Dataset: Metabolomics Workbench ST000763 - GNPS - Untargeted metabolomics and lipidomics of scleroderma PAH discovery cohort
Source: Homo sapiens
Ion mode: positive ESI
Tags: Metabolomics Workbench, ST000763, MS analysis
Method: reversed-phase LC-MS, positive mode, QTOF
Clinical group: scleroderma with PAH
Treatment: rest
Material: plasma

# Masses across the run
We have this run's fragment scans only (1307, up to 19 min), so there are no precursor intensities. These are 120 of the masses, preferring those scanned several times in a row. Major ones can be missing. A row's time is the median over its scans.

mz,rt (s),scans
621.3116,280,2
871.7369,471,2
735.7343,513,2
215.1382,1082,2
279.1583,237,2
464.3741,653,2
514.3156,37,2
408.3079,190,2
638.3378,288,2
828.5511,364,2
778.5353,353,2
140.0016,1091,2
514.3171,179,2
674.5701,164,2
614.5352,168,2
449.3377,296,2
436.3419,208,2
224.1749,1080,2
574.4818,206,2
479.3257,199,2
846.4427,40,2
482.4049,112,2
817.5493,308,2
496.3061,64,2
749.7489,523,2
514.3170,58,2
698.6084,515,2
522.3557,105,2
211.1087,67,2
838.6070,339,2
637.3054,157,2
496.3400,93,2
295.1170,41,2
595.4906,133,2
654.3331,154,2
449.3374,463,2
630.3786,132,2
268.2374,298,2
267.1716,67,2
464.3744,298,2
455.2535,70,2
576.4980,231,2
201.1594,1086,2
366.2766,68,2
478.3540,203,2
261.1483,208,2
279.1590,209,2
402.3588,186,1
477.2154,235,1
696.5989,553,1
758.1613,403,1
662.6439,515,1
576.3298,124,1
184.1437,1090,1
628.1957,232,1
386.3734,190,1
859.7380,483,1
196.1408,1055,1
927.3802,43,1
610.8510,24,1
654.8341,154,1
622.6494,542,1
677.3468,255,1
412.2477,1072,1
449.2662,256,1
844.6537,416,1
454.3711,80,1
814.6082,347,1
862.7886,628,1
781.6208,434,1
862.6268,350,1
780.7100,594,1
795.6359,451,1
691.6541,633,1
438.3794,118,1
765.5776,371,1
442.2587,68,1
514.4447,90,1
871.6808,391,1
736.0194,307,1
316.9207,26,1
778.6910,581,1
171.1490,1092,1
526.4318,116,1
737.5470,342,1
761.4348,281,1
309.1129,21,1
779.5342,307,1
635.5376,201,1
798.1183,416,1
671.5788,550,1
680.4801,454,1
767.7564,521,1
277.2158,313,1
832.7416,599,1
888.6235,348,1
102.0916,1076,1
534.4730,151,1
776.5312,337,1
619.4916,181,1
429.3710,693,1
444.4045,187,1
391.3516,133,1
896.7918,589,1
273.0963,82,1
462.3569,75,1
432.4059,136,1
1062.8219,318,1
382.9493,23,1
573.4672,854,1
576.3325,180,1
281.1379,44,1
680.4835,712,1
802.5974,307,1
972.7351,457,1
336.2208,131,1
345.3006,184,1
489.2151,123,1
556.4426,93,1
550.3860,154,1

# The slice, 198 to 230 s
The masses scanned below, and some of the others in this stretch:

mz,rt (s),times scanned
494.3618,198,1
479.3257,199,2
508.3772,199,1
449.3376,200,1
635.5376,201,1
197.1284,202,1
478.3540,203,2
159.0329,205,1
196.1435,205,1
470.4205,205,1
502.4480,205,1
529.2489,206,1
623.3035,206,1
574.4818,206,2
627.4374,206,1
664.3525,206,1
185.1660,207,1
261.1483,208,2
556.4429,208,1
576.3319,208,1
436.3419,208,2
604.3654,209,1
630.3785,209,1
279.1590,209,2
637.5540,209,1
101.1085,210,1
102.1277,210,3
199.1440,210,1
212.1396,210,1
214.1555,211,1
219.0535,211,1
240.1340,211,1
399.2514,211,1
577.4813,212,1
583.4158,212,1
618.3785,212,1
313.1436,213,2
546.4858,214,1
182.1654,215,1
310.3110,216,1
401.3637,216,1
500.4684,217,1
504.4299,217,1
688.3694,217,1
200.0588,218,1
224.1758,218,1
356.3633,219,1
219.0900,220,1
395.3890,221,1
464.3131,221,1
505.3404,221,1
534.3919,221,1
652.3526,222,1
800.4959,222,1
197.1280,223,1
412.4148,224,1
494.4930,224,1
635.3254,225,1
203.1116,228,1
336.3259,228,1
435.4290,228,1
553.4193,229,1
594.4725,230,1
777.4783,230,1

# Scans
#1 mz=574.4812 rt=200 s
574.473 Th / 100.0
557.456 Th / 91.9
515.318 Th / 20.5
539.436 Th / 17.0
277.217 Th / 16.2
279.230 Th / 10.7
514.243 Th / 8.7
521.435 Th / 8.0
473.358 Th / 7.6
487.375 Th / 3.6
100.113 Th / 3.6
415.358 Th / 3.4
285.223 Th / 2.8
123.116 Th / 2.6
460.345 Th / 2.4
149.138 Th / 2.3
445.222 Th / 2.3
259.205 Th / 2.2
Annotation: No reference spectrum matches. Ranked ion formulas (unconfirmed): C36H64NO4+, score 0.75; C31H64N3O6+, score 0.15; C34H65NNaO4+, score 0.09. If right, neutral C36H60O4, [M+NH4]+. If C36H64NO4+: fragment formulas: 557.456 C36H61O4+, 521.435 C36H57O2+, 279.230 C18H31O2+, 277.217 C18H29O2+. Precursor loses NH3 to 557.456.

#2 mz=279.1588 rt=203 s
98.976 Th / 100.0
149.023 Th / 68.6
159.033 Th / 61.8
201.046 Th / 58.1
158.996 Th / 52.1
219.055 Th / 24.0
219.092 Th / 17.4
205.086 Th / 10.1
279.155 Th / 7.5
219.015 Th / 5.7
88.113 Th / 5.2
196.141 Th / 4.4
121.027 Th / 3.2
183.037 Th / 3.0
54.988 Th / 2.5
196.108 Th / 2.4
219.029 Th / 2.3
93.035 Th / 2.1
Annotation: Tentative composition C16H23O4+. May be an in-source fragment. Some main peaks are unassigned, so the spectrum may be mixed.

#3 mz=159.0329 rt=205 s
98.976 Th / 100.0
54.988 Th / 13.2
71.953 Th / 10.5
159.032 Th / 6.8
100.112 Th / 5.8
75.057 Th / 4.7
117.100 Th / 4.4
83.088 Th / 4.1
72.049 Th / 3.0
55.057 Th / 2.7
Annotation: Reads as inorganic or metal-containing ion. Estimated probability 0.80.

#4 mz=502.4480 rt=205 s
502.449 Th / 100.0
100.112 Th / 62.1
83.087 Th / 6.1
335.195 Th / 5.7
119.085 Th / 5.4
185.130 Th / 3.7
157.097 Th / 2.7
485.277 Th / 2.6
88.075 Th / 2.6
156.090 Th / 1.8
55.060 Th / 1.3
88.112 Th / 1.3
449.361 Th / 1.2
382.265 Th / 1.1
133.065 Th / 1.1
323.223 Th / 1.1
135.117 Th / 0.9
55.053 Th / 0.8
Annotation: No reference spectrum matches. Ranked ion formulas (unconfirmed): C29H60NO5+, score 0.65. By mass alone: 119.085 C9H11+, 100.112 C6H14N+.

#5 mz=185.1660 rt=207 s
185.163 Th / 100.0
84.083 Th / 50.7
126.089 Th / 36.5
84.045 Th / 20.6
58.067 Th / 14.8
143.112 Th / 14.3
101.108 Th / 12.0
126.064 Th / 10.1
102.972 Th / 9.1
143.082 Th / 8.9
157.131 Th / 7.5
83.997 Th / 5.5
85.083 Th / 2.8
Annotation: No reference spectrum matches. No confident formula. By mass alone: 101.108 C5H13N2+, 84.045 C4H6NO+.

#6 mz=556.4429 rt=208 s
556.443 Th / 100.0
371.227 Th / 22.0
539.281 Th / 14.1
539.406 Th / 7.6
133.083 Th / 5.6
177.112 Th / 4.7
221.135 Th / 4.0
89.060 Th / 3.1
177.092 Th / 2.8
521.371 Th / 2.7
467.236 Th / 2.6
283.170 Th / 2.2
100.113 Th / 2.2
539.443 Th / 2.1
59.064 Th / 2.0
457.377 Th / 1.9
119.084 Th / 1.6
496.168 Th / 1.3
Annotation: [M+NH4]+ of C28H58O9; a weak lead is Octaethylene glycol monododecyl ether, CCCCCCCCCCCCOCCOCCOCCOCCOCCOCCOCCOCCO or something close to it.

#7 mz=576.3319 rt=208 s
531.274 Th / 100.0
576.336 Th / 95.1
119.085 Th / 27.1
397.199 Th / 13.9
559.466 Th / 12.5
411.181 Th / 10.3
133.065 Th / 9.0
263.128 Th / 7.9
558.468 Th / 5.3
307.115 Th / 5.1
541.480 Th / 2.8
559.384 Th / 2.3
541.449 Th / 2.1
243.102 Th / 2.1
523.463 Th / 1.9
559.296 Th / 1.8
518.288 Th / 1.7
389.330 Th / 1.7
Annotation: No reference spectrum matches. Ranked ion formulas (unconfirmed): C35H46NO6+, score 0.29. Precursor loses C2H7N to 531.274.

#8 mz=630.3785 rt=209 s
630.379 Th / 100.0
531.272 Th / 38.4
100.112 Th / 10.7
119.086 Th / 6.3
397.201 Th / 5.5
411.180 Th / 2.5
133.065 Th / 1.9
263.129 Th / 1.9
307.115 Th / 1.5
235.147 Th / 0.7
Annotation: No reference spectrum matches. Ranked ion formulas (unconfirmed): C32H57NO9P+, score 0.30; C39H52NO6+, score 0.22. By mass alone: 119.086 C9H11+, 100.112 C6H14N+.

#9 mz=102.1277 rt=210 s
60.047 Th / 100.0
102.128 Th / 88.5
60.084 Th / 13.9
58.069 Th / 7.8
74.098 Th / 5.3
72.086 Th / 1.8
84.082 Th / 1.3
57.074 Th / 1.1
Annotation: Tentative composition C6H16N+.

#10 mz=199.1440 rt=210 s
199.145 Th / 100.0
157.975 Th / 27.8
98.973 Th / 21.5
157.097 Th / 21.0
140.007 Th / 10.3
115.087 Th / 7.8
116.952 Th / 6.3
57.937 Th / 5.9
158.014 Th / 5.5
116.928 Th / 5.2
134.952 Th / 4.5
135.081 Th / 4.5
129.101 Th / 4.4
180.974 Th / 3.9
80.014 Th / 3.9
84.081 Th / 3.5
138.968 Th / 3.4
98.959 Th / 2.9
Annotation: Tentative composition C10H19N2O2+. This spectrum alone may not be enough to confirm it.

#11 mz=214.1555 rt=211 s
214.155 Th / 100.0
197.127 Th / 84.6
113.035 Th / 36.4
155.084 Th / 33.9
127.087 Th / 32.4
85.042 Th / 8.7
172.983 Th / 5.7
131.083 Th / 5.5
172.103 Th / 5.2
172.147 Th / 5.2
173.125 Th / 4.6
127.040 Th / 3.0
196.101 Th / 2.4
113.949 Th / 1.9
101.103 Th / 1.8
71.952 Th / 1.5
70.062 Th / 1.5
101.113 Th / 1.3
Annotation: Tentative composition C10H20N3O2+. A better scan would help confirm this.

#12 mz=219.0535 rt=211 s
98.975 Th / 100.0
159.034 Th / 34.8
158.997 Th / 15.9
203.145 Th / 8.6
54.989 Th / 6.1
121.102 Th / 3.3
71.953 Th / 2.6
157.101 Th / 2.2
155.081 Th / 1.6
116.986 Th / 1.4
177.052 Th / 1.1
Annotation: Reads as metal adduct ion. Estimated probability 0.60.

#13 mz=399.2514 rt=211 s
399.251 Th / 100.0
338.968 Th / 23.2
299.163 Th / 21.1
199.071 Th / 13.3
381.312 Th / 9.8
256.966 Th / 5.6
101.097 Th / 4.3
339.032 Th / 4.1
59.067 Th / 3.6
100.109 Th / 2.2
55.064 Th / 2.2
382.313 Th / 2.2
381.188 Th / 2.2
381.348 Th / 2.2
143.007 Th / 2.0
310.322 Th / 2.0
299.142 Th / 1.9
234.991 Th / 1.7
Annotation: The ion is C18H40O7P+. A better scan would help confirm this.

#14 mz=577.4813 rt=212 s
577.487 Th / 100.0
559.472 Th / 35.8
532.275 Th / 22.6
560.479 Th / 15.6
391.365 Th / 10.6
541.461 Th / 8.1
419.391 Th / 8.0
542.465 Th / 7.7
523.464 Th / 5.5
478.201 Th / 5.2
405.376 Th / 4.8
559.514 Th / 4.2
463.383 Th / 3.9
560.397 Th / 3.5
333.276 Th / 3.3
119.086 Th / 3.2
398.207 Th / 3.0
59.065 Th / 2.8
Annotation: Tentative composition C36H65O5+. Estimated probability 0.54.
Peak assignments: 119.086 C9H11+; 333.276 C22H37O2+; 405.376 C27H49O2+; 419.391 C28H51O2+; 541.461 C36H61O3+ (2 H2O lost); 559.472 C36H63O4+ (H2O lost); 577.487 C36H65O5+ precursor

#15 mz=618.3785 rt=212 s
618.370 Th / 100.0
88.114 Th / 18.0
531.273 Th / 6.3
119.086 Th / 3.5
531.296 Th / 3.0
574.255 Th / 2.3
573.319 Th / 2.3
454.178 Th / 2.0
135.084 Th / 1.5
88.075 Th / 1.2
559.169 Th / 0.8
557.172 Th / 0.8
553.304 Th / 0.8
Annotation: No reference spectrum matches. No confident formula. Precursor loses C2H7N to 573.319. By mass alone: 119.086 C9H11+, 88.075 C4H10NO+.

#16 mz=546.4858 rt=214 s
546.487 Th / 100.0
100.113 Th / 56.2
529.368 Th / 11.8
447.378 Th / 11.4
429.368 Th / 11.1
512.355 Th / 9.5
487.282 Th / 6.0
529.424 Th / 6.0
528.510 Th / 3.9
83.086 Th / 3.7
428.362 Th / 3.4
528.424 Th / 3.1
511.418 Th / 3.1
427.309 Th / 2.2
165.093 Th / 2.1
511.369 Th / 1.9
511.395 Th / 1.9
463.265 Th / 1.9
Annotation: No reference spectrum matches. No confident formula. By mass alone: 100.113 C6H14N+, 83.086 C6H11+.

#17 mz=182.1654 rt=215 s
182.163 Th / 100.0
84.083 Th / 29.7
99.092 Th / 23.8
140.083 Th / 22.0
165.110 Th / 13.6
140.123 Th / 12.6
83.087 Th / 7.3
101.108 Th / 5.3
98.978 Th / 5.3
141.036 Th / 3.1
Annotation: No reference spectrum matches. No confident formula. By mass alone: 101.108 C5H13N2+, 99.092 C5H11N2+.

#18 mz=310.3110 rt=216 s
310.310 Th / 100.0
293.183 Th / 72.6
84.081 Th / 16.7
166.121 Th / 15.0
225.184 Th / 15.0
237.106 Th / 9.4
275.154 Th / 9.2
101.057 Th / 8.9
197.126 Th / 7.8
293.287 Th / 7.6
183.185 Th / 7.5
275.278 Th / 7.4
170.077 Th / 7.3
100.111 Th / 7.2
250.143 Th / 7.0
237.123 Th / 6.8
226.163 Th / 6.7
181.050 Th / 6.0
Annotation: Tentative composition C20H40NO+.

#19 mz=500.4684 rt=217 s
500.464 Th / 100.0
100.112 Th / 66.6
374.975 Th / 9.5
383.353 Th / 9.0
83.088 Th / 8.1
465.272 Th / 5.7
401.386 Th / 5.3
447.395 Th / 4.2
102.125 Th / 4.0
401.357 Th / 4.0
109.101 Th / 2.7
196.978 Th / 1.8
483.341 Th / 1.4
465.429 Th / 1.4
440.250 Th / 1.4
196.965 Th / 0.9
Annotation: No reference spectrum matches. Ranked ion formulas (unconfirmed): C30H62NO4+, score 0.42. By mass alone: 100.112 C6H14N+.

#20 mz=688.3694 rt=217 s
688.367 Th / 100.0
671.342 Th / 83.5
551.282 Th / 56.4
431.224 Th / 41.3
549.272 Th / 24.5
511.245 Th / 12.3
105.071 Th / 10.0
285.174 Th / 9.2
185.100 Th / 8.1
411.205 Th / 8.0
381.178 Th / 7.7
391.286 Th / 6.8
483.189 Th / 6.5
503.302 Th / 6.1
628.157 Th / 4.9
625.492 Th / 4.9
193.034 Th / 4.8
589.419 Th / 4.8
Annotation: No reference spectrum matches. Ranked ion formulas (unconfirmed): C32H59NNaO11S+, score 0.27. Precursor loses NH3 to 671.342. By mass alone: 105.071 C8H9+.

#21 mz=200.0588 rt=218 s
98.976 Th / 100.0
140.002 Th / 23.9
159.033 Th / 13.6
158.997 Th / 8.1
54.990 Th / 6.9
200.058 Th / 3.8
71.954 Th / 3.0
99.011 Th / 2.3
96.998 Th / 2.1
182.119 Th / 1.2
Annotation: Reads as calcium adduct ion (CaC7H14NO3+). Estimated probability 0.58.

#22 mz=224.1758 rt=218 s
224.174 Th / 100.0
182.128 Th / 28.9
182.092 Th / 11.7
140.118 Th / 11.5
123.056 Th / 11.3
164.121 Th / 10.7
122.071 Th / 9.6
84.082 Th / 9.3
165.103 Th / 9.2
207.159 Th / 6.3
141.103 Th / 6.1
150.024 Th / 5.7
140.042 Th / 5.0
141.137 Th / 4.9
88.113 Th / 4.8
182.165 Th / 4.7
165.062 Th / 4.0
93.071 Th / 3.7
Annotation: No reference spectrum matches. No confident formula. Precursor loses C2H2O to 182.165, C3H6 to 182.128, C3H9N to 165.103. By mass alone: 141.103 C7H13N2O+, 93.071 C7H9+, 88.113 C5H14N+, 84.082 C5H10N+.

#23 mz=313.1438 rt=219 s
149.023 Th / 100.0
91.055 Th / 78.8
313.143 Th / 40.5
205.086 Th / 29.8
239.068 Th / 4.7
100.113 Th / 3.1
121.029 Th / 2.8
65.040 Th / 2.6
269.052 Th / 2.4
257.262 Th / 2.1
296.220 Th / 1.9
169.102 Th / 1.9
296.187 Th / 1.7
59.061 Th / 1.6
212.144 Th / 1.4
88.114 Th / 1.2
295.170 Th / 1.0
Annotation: Likely Benzyl butyl phthalate, CCCCOC(=O)c1ccccc1C(=O)OCc1ccccc1 or a close isomer (C19H20O4, [M+H]+). Estimated probability 0.81. Likely class: Benzene and substituted derivatives.
Peak assignments: 91.055 C7H7+; 149.023 C8H5O3+; 205.086 C12H13O3+; 313.143 C19H21O4+ precursor
Structure candidates for C19H20O4 [M+H]+, most likely first: 0.45 Benzyl butyl phthalate, CCCCOC(=O)c1ccccc1C(=O)OCc1ccccc1; 0.55 none of these

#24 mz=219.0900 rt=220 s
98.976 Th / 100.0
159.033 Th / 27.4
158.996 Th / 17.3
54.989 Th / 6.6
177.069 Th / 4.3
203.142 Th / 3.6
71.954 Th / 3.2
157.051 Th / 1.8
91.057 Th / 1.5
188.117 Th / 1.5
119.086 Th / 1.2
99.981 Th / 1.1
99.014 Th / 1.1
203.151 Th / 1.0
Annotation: Reads as metal adduct ion. Estimated probability 0.71.

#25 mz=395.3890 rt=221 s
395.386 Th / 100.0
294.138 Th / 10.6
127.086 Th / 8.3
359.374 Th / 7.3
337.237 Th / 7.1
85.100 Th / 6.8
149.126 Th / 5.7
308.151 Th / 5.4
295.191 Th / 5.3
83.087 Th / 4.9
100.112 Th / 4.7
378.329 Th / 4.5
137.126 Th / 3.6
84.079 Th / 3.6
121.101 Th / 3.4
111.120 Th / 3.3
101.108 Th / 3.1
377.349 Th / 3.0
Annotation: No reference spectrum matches. No confident formula. By mass alone: 101.108 C5H13N2+, 100.112 C6H14N+, 85.100 C6H13+, 83.087 C6H11+.

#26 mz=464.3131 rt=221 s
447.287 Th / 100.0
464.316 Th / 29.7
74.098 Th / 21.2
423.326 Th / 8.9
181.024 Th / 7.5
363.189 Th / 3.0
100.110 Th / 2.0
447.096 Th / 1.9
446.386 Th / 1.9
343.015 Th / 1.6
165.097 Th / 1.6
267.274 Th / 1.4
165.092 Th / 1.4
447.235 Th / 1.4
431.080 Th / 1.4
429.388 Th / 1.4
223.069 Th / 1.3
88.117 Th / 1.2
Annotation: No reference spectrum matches. Ranked ion formulas (unconfirmed): C25H42N3O5+, score 0.62. If C25H42N3O5+: assigned ions: 447.287 C25H39N2O5+, 181.024 C7H5N2O4+. Precursor loses NH3 to 447.287.

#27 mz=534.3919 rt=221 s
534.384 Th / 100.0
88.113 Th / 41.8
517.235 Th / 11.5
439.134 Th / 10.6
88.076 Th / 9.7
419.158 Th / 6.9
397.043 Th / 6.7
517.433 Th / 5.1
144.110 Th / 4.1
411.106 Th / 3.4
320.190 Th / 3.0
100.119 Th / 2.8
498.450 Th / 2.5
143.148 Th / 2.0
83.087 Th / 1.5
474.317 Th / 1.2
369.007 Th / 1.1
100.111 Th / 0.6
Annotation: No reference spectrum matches. No confident formula. By mass alone: 88.113 C5H14N+, 88.076 C4H10NO+.

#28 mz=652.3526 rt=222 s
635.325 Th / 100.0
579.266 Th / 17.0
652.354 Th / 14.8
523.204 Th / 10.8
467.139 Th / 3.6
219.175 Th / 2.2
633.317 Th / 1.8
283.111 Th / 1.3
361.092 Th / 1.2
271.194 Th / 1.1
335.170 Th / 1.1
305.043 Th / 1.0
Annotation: Tentative composition C34H56NO7P2+. Estimated probability 0.57.
Peak assignments: 523.204 C26H37O7P2+; 579.266 C30H45O7P2+ (C4H11N lost); 635.325 C34H53O7P2+ (NH3 lost); 652.354 C34H56NO7P2+ precursor

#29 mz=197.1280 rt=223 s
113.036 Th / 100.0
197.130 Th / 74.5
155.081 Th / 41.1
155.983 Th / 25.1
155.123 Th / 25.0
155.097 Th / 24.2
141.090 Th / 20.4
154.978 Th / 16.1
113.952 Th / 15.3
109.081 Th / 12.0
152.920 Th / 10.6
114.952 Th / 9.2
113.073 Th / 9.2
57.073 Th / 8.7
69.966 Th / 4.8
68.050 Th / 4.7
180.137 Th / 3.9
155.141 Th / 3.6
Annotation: Likely formula C10H16N2O2 ([M+H]+, ion C10H17N2O2+). A better scan would help confirm this. Estimated probability 0.83.
Peak assignments: 68.050 C4H6N+; 113.036 C4H5N2O2+ (C6H12 lost); 141.090 C8H13O2+ (C2H4N2 lost); 155.081 C7H11N2O2+ (C3H6 lost); 197.130 C10H17N2O2+ precursor
Structure candidates for C10H16N2O2 [M+H]+, most likely first: 0.14 1,3-dipropylpyrimidine-2,4-dione, CCCn1ccc(=O)n(CCC)c1=O; 0.86 none of these

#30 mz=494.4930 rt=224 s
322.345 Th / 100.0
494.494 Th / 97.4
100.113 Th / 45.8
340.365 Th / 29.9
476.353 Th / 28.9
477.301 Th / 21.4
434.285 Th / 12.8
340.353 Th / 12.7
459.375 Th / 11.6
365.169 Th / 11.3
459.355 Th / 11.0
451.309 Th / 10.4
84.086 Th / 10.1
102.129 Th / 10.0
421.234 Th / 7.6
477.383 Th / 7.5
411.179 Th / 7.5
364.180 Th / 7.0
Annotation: Tentative composition C32H64NO2+. A better scan would help confirm this.

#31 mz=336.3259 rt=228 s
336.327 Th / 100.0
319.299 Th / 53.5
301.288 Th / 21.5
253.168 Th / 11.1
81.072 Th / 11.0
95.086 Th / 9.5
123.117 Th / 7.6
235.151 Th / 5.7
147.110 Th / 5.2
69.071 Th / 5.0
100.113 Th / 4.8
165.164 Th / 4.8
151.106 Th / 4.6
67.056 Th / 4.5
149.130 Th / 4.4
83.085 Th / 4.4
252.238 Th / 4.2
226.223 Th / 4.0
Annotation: Tentative composition C22H42NO+. Estimated probability 0.79.
Peak assignments: 69.071 C5H9+; 83.085 C6H11+; 95.086 C7H11+; 100.113 C6H14N+; 123.117 C9H15+; 165.164 C12H21+; 301.288 C22H37+ (H2O + NH3 lost); 319.299 C22H39O+ (NH3 lost); 336.327 C22H42NO+ precursor

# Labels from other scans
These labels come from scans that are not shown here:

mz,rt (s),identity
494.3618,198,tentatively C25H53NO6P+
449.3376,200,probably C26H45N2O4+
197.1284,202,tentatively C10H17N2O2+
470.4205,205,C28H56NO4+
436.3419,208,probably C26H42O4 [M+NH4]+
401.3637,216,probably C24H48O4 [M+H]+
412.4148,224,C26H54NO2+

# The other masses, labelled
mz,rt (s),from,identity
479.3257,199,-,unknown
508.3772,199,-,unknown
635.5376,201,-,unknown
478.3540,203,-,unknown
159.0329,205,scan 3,probably an inorganic or metal-containing ion
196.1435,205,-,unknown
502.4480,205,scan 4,unknown
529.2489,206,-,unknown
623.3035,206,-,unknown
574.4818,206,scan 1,unknown
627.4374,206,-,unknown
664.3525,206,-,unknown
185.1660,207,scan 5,unknown
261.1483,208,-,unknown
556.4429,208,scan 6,"tentatively Octaethylene glycol monododecyl ether or an isomer, C28H58O9 [M+NH4]+, usually a lab contaminant"
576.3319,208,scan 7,unknown
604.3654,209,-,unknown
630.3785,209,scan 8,unknown
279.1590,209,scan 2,tentatively C16H23O4+ (the spectrum may be mixed)
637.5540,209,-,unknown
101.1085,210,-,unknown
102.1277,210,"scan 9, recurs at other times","tentatively C6H16N+ (perhaps background, or a peak's tail)"
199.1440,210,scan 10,tentatively C10H19N2O2+
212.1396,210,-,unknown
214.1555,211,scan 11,tentatively C10H20N3O2+
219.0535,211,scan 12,probably a metal adduct ion
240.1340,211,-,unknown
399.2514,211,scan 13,probably C18H40O7P+
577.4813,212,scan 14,tentatively C36H65O5+
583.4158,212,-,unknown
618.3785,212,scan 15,unknown
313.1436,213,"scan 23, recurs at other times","likely Benzyl butyl phthalate or an isomer, C19H20O4 [M+H]+, usually a lab contaminant (perhaps background, or a peak's tail)"
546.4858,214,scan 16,unknown
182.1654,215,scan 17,unknown
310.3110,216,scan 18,tentatively C20H40NO+
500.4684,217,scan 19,unknown
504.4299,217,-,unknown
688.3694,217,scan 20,unknown
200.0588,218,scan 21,probably a calcium adduct ion
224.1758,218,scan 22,unknown
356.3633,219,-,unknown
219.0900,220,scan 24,probably a metal adduct ion
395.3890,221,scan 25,unknown
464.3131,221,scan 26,unknown
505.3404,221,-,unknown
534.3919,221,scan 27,unknown
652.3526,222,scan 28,tentatively C34H56NO7P2+
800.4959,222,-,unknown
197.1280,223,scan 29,probably C10H16N2O2 [M+H]+
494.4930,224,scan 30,tentatively C32H64NO2+
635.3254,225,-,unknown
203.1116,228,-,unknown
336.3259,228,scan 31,tentatively C22H42NO+
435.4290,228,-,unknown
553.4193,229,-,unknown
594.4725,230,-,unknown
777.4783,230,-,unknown